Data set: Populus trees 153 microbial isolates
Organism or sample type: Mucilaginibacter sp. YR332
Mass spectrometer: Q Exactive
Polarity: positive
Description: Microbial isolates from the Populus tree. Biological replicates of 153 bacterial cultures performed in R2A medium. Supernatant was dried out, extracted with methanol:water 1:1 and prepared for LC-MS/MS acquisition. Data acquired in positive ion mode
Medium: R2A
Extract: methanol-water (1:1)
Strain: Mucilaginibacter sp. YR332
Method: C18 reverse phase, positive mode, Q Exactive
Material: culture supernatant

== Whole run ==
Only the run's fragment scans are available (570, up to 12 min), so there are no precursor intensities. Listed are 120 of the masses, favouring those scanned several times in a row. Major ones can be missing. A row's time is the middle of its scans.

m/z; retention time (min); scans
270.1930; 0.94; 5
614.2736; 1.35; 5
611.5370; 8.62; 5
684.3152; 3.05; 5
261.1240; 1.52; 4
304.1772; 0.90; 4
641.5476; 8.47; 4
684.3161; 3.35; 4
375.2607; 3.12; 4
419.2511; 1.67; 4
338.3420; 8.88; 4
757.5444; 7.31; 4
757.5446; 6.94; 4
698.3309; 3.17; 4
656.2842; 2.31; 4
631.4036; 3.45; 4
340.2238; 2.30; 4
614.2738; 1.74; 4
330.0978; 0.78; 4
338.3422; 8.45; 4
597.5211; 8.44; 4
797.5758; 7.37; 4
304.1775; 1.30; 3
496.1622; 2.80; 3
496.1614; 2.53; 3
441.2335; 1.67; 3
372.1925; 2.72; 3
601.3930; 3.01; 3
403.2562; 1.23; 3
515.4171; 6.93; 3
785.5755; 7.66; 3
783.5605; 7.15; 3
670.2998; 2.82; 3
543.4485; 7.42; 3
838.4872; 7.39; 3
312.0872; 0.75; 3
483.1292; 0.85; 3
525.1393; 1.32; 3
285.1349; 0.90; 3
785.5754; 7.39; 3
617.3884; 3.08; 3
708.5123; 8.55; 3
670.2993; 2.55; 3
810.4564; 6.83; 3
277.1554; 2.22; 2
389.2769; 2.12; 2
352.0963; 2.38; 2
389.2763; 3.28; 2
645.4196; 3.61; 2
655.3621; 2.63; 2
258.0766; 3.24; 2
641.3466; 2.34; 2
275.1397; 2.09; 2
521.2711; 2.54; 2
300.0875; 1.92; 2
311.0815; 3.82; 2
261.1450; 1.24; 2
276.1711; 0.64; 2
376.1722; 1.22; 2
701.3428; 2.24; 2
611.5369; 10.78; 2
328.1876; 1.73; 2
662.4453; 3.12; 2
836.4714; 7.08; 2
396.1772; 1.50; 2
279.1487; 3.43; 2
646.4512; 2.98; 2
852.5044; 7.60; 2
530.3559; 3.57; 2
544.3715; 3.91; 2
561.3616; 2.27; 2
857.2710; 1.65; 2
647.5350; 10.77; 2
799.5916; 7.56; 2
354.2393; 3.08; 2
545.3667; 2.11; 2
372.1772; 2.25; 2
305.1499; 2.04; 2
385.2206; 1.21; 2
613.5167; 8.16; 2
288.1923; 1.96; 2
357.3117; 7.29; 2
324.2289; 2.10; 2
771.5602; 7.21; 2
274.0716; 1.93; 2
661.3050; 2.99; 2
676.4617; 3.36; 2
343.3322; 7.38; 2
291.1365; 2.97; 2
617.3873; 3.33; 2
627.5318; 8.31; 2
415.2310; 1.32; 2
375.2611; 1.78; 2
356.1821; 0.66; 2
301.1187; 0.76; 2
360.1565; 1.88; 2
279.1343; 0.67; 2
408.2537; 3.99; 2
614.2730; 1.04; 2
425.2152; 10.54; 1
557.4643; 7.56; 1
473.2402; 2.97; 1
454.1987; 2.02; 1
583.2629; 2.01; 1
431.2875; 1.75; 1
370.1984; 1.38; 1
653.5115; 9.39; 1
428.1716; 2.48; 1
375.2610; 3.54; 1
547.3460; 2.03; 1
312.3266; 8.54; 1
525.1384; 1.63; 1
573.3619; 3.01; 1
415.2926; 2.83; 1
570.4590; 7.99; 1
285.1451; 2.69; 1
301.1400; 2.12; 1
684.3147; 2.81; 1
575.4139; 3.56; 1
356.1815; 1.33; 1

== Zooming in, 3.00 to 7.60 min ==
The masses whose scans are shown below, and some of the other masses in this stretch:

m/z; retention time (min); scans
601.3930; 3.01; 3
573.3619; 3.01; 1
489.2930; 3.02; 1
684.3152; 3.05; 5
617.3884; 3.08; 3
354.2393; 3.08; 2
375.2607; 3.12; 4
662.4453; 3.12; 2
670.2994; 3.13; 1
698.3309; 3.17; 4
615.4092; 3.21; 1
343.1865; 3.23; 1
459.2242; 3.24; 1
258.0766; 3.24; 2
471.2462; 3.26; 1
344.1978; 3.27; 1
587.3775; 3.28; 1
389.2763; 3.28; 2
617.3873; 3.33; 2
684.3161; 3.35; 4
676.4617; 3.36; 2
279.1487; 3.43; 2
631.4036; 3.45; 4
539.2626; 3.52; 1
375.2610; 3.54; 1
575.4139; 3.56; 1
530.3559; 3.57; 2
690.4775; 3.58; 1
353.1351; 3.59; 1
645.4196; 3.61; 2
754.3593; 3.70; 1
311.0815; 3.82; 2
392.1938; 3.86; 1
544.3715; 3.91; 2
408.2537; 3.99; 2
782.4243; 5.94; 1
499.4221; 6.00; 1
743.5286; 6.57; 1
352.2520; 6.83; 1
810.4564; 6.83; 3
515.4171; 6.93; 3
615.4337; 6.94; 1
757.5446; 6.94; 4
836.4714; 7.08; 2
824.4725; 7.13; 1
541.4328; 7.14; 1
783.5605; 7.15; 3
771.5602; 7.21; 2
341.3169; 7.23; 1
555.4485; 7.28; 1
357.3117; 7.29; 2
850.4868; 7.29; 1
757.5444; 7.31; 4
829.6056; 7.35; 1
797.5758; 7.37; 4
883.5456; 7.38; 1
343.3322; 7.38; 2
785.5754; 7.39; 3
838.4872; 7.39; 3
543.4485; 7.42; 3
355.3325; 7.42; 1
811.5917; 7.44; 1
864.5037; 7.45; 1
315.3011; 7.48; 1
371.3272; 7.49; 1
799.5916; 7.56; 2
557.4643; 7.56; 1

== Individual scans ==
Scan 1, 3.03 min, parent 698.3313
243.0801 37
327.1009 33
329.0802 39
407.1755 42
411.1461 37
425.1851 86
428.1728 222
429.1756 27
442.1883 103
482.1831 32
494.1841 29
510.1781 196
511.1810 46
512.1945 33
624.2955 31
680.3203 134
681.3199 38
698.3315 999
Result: Neutral losses: H2O to 680.3203. Candidate ion formulas, none certain: C33H52N3O11S+, score 0.33.

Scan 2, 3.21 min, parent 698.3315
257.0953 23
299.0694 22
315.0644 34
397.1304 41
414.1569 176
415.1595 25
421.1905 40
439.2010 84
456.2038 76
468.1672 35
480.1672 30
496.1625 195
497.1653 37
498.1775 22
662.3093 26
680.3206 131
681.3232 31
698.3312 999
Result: Neutral losses: H2O to 680.3206, 2 H2O to 662.3093. Candidate ion formulas, none certain: C33H52N3O11S+, score 0.45.

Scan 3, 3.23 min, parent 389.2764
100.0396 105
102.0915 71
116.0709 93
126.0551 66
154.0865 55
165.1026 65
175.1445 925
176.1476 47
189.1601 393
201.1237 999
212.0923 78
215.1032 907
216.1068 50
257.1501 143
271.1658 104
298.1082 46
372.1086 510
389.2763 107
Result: Ion C18H37N4O5+, likely [M+H]+ of C18H36N4O5; structure open. Likely class: Fatty Acyls. A better scan would help confirm this.
Peak assignments: 100.0396 C4H6NO2+; 102.0915 C5H12NO+; 116.0709 C5H10NO2+; 126.0551 C6H8NO2+; 154.0865 C8H12NO2+; 165.1026 C9H13N2O+; 175.1445 C8H19N2O2+; 189.1601 C9H21N2O2+; 201.1237 C9H17N2O3+; 212.0923 C10H14NO4+; 215.1032 C9H15N2O4+; 257.1501 C12H21N2O4+; 271.1658 C13H23N2O4+; 389.2763 C18H37N4O5+ (precursor)
Chance of each structure for C18H36N4O5 [M+H]+: CCCC(=O)N(O)CCCCCNC(=O)CCC(=O)N(O)CCCCCN: 37%; something else: 63%

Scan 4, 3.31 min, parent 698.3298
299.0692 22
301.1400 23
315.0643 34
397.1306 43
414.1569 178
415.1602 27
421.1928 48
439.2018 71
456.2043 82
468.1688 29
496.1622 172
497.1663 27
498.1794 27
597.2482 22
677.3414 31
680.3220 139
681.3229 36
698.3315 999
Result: Unknown.

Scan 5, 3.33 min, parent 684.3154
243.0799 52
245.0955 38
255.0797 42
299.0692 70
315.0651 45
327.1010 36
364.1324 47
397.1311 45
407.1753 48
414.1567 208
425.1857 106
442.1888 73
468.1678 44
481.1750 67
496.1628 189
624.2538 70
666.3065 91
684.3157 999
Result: Neutral losses: H2O to 666.3065. Candidate ion formulas, none certain: C32H50N3O11S+, score 0.24.

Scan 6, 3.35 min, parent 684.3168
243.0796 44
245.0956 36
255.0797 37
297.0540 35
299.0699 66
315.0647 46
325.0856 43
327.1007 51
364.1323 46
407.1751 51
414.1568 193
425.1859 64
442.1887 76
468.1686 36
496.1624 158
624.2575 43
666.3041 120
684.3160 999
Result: Candidate ion formulas, none certain: C32H50N3O11S+, score 0.46.

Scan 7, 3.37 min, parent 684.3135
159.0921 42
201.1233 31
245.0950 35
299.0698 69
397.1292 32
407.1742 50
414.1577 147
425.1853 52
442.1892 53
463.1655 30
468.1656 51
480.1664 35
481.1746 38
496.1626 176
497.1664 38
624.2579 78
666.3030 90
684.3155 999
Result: Neutral losses: H2O to 666.3030. Fragments with one fitting formula: 159.0921 C10H11N2+. Candidate ion formulas, none certain: C35H46N3O11+, score 0.39.

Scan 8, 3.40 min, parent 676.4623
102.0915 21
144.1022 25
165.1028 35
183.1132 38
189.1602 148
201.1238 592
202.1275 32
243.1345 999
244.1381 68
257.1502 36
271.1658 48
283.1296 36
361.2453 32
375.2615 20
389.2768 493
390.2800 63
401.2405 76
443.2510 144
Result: Ion C31H62N7O9+, likely [M+NH4]+ of C31H58N6O9; structure open.
Peak assignments: 189.1602 C9H21N2O2+; 201.1238 C9H17N2O3+; 389.2768 C18H37N4O5+; 401.2405 C18H33N4O6+; 443.2510 C20H35N4O7+
Chance of each structure for C31H58N6O9 [M+NH4]+: CCCC(=O)N(O)CCCCCNC(=O)CCC(=O)N(O)CCCCCNC(=O)CCC(=O)N(O)CCCCCNC(=O)C(C)C (in silico): 15%; CCCCCC(=O)NCCCCCN(O)C(=O)CCC(=O)NCCCCCN(O)C(=O)CCC(=O)NCCCCCN(O)C(C)=O: 4%; CCCC(=O)NCCCCCN(O)C(=O)CCC(=O)NCCCCCN(O)C(=O)CCC(=O)NCCCCCN(O)C(=O)CCC (in silico): 4%; something else: 77%

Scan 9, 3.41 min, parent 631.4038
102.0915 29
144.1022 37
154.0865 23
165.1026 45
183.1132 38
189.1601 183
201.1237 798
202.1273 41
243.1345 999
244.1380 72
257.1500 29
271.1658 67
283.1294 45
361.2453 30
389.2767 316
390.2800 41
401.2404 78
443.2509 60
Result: Tentatively CCCC(=O)NCCCCCN(O)C(=O)CCC(=O)NCCCCCN(O)C(=O)CCC(=O)NCCCCCN(O)C(C)=O or a related isomer (C29H54N6O9, [M+H]+).
Peak assignments: 165.1026 C9H13N2O+; 189.1601 C9H21N2O2+; 201.1237 C9H17N2O3+; 389.2767 C18H37N4O5+; 401.2404 C18H33N4O6+; 443.2509 C20H35N4O7+

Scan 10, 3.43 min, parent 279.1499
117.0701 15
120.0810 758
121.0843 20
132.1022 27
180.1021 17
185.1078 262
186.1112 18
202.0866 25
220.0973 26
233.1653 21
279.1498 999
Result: Fragments with one fitting formula: 120.0810 C8H10N+. Candidate ion formulas, none certain: C18H19N2O+, score 0.47.

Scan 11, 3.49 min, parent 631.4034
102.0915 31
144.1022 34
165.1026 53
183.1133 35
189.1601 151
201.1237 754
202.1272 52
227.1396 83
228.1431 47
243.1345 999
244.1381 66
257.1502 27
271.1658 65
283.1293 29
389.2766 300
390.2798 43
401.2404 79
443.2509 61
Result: Tentatively CCCC(=O)NCCCCCN(O)C(=O)CCC(=O)NCCCCCN(O)C(=O)CCC(=O)NCCCCCN(O)C(C)=O or a related isomer (C29H54N6O9, [M+H]+). Likely class: Fatty Acyls.
Peak assignments: 165.1026 C9H13N2O+; 189.1601 C9H21N2O2+; 201.1237 C9H17N2O3+; 227.1396 C11H19N2O3+; 243.1345 C11H19N2O4+; 389.2766 C18H37N4O5+; 401.2404 C18H33N4O6+; 443.2509 C20H35N4O7+

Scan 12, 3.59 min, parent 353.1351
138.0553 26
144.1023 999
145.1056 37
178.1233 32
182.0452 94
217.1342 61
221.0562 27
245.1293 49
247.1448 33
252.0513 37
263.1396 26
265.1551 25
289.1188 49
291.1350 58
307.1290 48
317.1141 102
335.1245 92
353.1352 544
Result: Ion C16H21N2O7+, likely [M+H]+ of C16H20N2O7; structure open.
Peak assignments: 144.1023 C7H14NO2+; 182.0452 C8H8NO4+; 217.1342 C13H17N2O+; 245.1293 C14H17N2O2+; 289.1188 C15H17N2O4+ loss of CH2O2 + H2O; 291.1350 C15H19N2O4+ loss of CH2O3; 307.1290 C15H19N2O5+ loss of CH2O2; 317.1141 C16H17N2O5+ loss of 2 H2O; 335.1245 C16H19N2O6+ loss of H2O; 353.1352 C16H21N2O7+ (precursor)

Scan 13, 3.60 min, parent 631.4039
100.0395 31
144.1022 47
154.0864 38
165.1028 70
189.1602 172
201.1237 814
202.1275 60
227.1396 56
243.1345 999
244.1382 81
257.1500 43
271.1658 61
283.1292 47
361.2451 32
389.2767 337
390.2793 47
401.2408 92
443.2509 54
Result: Tentatively CCCC(=O)NCCCCCN(O)C(=O)CCC(=O)NCCCCCN(O)C(=O)CCC(=O)NCCCCCN(O)C(C)=O or a related isomer (C29H54N6O9, [M+H]+). Likely class: Fatty Acyls.
Peak assignments: 144.1022 C7H14NO2+; 165.1028 C9H13N2O+; 189.1602 C9H21N2O2+; 201.1237 C9H17N2O3+; 227.1396 C11H19N2O3+; 257.1500 C12H21N2O4+; 283.1292 C13H19N2O5+; 389.2767 C18H37N4O5+; 401.2408 C18H33N4O6+; 443.2509 C20H35N4O7+

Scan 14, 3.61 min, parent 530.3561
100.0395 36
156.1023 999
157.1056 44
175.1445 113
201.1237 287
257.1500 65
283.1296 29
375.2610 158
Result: Ion C25H48N5O7+, likely [M+H]+ of C25H47N5O7; structure open. Another ion of the same compound would help confirm this.
Peak assignments: 156.1023 C8H14NO2+; 175.1445 C8H19N2O2+; 201.1237 C9H17N2O3+; 257.1500 C12H21N2O4+; 375.2610 C17H35N4O5+

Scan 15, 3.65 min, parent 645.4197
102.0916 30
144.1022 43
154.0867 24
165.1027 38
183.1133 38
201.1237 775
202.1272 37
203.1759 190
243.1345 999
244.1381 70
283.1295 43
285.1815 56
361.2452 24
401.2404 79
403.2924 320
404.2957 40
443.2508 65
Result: Tentatively CC(=O)N(O)CCCCCNC(=O)CCC(=O)N(O)CCCCCNC(=O)CCC(=O)N(O)CCCCCNC(=O)CC(C)C or a related isomer (C30H56N6O9, [M+H]+). Likely class: Fatty Acyls.
Peak assignments: 144.1022 C7H14NO2+; 201.1237 C9H17N2O3+; 203.1759 C10H23N2O2+; 401.2404 C18H33N4O6+; 403.2924 C19H39N4O5+; 443.2508 C20H35N4O7+
Chance of each structure for C30H56N6O9 [M+H]+: CC(=O)N(O)CCCCCNC(=O)CCC(=O)N(O)CCCCCNC(=O)CCC(=O)N(O)CCCCCNC(=O)CC(C)C: 14%; CCCCC(=O)NCCCCCN(O)C(=O)CCC(=O)NCCCCCN(O)C(=O)CCC(=O)NCCCCCN(O)C(C)=O: 10%; something else: 76%

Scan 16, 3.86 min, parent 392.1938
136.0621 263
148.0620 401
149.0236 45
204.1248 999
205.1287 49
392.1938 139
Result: Ion C18H26N5O5+, likely [M+H]+ of C18H25N5O5; structure open. Likely class: Purine nucleosides.
Peak assignments: 136.0621 C5H6N5+; 148.0620 C6H6N5+; 149.0236 C8H5O3+; 204.1248 C10H14N5+; 392.1938 C18H26N5O5+ (precursor)

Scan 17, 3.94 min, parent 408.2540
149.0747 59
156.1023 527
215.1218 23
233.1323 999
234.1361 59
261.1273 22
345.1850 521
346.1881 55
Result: Candidate ion formulas, none certain: C26H34NO3+, score 0.81. If right, neutral C26H33NO3, [M+H]+. Under C26H34NO3+: peaks explained: 345.1850 C24H25O2+, 233.1323 C18H17+, 156.1023 C8H14NO2+.

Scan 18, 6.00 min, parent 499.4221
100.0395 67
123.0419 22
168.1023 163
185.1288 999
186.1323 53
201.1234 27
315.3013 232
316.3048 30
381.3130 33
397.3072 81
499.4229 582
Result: Best ion formula, uncertain: C27H55N4O4+.
Peak assignments: 100.0395 C4H6NO2+; 168.1023 C9H14NO2+; 185.1288 C9H17N2O2+; 315.3013 C18H39N2O2+; 397.3072 C22H41N2O4+; 499.4229 C27H55N4O4+ (precursor)

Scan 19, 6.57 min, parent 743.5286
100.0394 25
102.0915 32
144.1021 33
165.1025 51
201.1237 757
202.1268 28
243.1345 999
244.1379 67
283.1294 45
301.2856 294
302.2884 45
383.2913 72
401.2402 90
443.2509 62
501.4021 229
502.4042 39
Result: Candidate ion formulas, none certain: C37H71N6O9+, score 0.82. If right, neutral C37H70N6O9, [M+H]+. Under C37H71N6O9+: fragment formulas: 501.4021 C26H53N4O5+, 443.2509 C20H35N4O7+, 401.2402 C18H33N4O6+, 301.2856 C17H37N2O2+, 243.1345 C11H19N2O4+, 201.1237 C9H17N2O3+, 165.1025 C9H13N2O+.

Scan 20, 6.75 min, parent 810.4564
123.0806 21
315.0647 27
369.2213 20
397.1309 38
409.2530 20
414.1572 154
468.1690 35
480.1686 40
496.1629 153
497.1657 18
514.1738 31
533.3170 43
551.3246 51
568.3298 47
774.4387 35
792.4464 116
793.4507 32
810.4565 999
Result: Neutral losses: H2O to 792.4464. Fragments with one fitting formula: 123.0806 C8H11O+.

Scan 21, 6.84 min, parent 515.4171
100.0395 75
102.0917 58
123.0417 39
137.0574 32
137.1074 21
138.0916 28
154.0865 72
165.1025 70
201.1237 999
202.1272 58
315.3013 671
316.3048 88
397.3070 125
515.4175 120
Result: Fragments with one fitting formula: 165.1025 C9H13N2O+, 154.0865 C8H12NO2+, 102.0917 C5H12NO+, 100.0395 C4H6NO2+. Candidate ion formulas, none certain: C27H55N4O5+, score 0.09.

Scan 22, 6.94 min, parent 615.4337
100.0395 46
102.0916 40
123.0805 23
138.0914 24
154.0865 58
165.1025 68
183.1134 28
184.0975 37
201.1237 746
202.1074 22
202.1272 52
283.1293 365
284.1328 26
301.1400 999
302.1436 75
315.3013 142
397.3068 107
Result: Tentatively CC(C)CCCCCCCCCC(=O)N(O)CCCCCNC(=O)CCC(=O)N(O)CCCCCNC(=O)CCC(=O)O or a related isomer (C31H58N4O8, [M+H]+). Likely class: Fatty Acyls.
Peak assignments: 100.0395 C4H6NO2+; 102.0916 C5H12NO+; 154.0865 C8H12NO2+; 165.1025 C9H13N2O+; 201.1237 C9H17N2O3+; 283.1293 C13H19N2O5+; 301.1400 C13H21N2O6+; 315.3013 C18H39N2O2+; 397.3068 C22H41N2O4+
Chance of each structure for C31H58N4O8 [M+H]+: CC(C)CCCCCCCCCC(=O)N(O)CCCCCNC(=O)CCC(=O)N(O)CCCCCNC(=O)CCC(=O)O: 16%; CCCCCCCCCCCCC(=O)N(O)CCCCCNC(=O)CCC(=O)N(O)CCCCCNC(=O)CCC(=O)O (in silico): 4%; something else: 80%

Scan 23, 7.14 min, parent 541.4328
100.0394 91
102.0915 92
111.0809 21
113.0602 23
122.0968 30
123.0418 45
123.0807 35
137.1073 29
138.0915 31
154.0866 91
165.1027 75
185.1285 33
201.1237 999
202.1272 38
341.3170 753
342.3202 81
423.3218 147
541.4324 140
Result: Fragments with one fitting formula: 165.1027 C9H13N2O+, 154.0866 C8H12NO2+, 102.0915 C5H12NO+, 100.0394 C4H6NO2+. Candidate ion formulas, none certain: C29H57N4O5+, score 0.25.

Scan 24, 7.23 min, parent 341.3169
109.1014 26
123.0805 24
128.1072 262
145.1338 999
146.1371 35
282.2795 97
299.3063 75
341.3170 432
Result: Ion C20H41N2O2+, likely [M+H]+ of C20H40N2O2; structure open. Likely class: Carboximidic acids and derivatives.
Peak assignments: 128.1072 C7H14NO+; 145.1338 C7H17N2O+; 282.2795 C18H36NO+ loss of C2H5NO; 299.3063 C18H39N2O+ loss of C2H2O; 341.3170 C20H41N2O2+ (precursor)
Chance of each structure for C20H40N2O2 [M+H]+: CCCCCCCCCCCCC(=O)NCCCCCNC(C)=O (in silico): 12%; something else: 88%

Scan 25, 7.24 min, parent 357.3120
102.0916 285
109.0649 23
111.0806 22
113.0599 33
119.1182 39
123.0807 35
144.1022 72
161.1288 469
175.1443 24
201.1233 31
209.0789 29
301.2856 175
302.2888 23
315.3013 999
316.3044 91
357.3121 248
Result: Best ion formula, uncertain: C20H41N2O3+.
Peak assignments: 102.0916 C5H12NO+; 144.1022 C7H14NO2+; 161.1288 C7H17N2O2+; 301.2856 C17H37N2O2+ loss of C3H4O; 315.3013 C18H39N2O2+ loss of C2H2O; 357.3121 C20H41N2O3+ (precursor)

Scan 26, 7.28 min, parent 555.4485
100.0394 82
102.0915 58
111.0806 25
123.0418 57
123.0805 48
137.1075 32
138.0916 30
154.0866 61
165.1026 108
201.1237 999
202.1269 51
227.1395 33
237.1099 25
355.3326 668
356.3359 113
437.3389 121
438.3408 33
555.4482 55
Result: Fragments with one fitting formula: 165.1026 C9H13N2O+, 154.0866 C8H12NO2+, 102.0915 C5H12NO+, 100.0394 C4H6NO2+. Candidate ion formulas, none certain: C30H59N4O5+, score 0.11.

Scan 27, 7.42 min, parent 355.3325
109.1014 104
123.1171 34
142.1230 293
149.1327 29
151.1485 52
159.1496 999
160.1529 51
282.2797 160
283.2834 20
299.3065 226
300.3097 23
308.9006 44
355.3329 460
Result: Candidate ion formulas, none certain: C21H43N2O2+, score 0.53. If right, neutral C21H42N2O2, [M+H]+. Under C21H43N2O2+: peaks explained: 299.3065 C18H39N2O+, 282.2797 C18H36NO+, 159.1496 C8H19N2O+, 151.1485 C11H19+, 142.1230 C8H16NO+, 109.1014 C8H13+.

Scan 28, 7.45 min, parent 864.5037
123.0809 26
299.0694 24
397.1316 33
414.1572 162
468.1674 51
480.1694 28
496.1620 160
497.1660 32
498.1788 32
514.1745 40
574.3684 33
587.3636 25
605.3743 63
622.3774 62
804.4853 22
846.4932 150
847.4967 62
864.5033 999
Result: Neutral losses: H2O to 846.4932, C2H4O2 to 804.4853. Fragments with one fitting formula: 123.0809 C8H11O+.

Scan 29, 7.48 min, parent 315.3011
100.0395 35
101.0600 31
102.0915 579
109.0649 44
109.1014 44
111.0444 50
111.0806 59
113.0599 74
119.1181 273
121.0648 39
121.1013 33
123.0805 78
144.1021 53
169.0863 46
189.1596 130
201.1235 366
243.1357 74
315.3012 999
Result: Fragments with one fitting formula: 144.1021 C7H14NO2+, 119.1181 C5H15N2O+, 113.0599 C6H9O2+, 111.0806 C7H11O+, 111.0444 C6H7O2+, 109.1014 C8H13+, 109.0649 C7H9O+, 102.0915 C5H12NO+, 101.0600 C5H9O2+, 100.0395 C4H6NO2+.

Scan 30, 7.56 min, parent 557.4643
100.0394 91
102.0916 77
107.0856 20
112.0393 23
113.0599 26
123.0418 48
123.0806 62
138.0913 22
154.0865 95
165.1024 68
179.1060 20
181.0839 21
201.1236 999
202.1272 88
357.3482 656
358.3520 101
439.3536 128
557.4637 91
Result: Fragments with one fitting formula: 165.1024 C9H13N2O+, 154.0865 C8H12NO2+, 123.0806 C8H11O+, 102.0916 C5H12NO+, 100.0394 C4H6NO2+. Candidate ion formulas, none certain: C30H61N4O5+, score 0.09.

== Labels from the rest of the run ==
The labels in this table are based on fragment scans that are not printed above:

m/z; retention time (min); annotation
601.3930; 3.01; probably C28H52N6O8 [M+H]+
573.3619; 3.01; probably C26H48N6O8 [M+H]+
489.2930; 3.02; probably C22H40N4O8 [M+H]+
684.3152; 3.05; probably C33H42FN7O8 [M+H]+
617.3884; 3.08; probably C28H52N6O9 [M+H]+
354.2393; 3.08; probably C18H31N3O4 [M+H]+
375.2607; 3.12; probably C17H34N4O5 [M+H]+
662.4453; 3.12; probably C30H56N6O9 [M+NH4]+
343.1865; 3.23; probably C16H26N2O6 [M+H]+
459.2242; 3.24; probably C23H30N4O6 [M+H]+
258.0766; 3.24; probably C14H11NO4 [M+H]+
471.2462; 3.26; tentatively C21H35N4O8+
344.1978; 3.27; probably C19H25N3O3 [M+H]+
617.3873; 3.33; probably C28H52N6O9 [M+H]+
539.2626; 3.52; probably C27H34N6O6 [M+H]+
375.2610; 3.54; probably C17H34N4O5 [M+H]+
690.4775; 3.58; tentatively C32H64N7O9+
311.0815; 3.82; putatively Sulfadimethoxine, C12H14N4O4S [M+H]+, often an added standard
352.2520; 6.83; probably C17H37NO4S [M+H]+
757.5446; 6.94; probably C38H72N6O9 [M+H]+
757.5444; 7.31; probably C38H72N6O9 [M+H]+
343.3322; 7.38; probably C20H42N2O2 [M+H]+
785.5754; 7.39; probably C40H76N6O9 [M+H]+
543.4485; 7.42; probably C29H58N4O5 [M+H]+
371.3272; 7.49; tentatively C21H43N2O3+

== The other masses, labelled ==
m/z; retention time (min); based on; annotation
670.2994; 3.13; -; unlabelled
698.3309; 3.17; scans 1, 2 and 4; unlabelled
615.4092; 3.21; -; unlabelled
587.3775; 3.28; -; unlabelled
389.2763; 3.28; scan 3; probably C18H36N4O5 [M+H]+
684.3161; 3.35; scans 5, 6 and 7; unlabelled
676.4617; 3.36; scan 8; probably C31H58N6O9 [M+NH4]+
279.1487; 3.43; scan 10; unlabelled
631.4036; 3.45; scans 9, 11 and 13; tentatively CCCC(=O)NCCCCCN(O)C(=O)CCC(=O)NCCCCCN(O)C(=O)CCC(=O)NCCCCCN(O)C(C)=O or an isomer, C29H54N6O9 [M+H]+
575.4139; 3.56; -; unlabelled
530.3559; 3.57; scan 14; probably C25H47N5O7 [M+H]+
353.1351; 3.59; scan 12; probably C16H20N2O7 [M+H]+
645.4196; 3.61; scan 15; tentatively CC(=O)N(O)CCCCCNC(=O)CCC(=O)N(O)CCCCCNC(=O)CCC(=O)N(O)CCCCCNC(=O)CC(C)C or an isomer, C30H56N6O9 [M+H]+
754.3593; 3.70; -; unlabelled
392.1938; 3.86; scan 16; probably C18H25N5O5 [M+H]+
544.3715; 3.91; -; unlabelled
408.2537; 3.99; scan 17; unlabelled
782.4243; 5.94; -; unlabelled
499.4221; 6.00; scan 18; tentatively C27H55N4O4+
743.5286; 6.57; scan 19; unlabelled
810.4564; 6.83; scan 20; unlabelled
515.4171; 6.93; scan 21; unlabelled
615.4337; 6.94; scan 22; tentatively CC(C)CCCCCCCCCC(=O)N(O)CCCCCNC(=O)CCC(=O)N(O)CCCCCNC(=O)CCC(=O)O or an isomer, C31H58N4O8 [M+H]+
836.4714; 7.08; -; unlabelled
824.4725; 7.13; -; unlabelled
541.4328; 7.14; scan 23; unlabelled
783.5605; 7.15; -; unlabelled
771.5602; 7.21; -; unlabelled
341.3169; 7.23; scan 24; probably C20H40N2O2 [M+H]+
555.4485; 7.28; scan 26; unlabelled
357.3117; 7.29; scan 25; tentatively C20H41N2O3+
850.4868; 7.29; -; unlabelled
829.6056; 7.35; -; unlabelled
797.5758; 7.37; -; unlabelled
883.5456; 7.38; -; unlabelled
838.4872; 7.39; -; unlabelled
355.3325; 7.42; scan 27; unlabelled
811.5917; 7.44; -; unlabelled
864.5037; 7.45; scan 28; unlabelled
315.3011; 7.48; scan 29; unlabelled
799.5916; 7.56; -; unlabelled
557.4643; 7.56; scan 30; unlabelled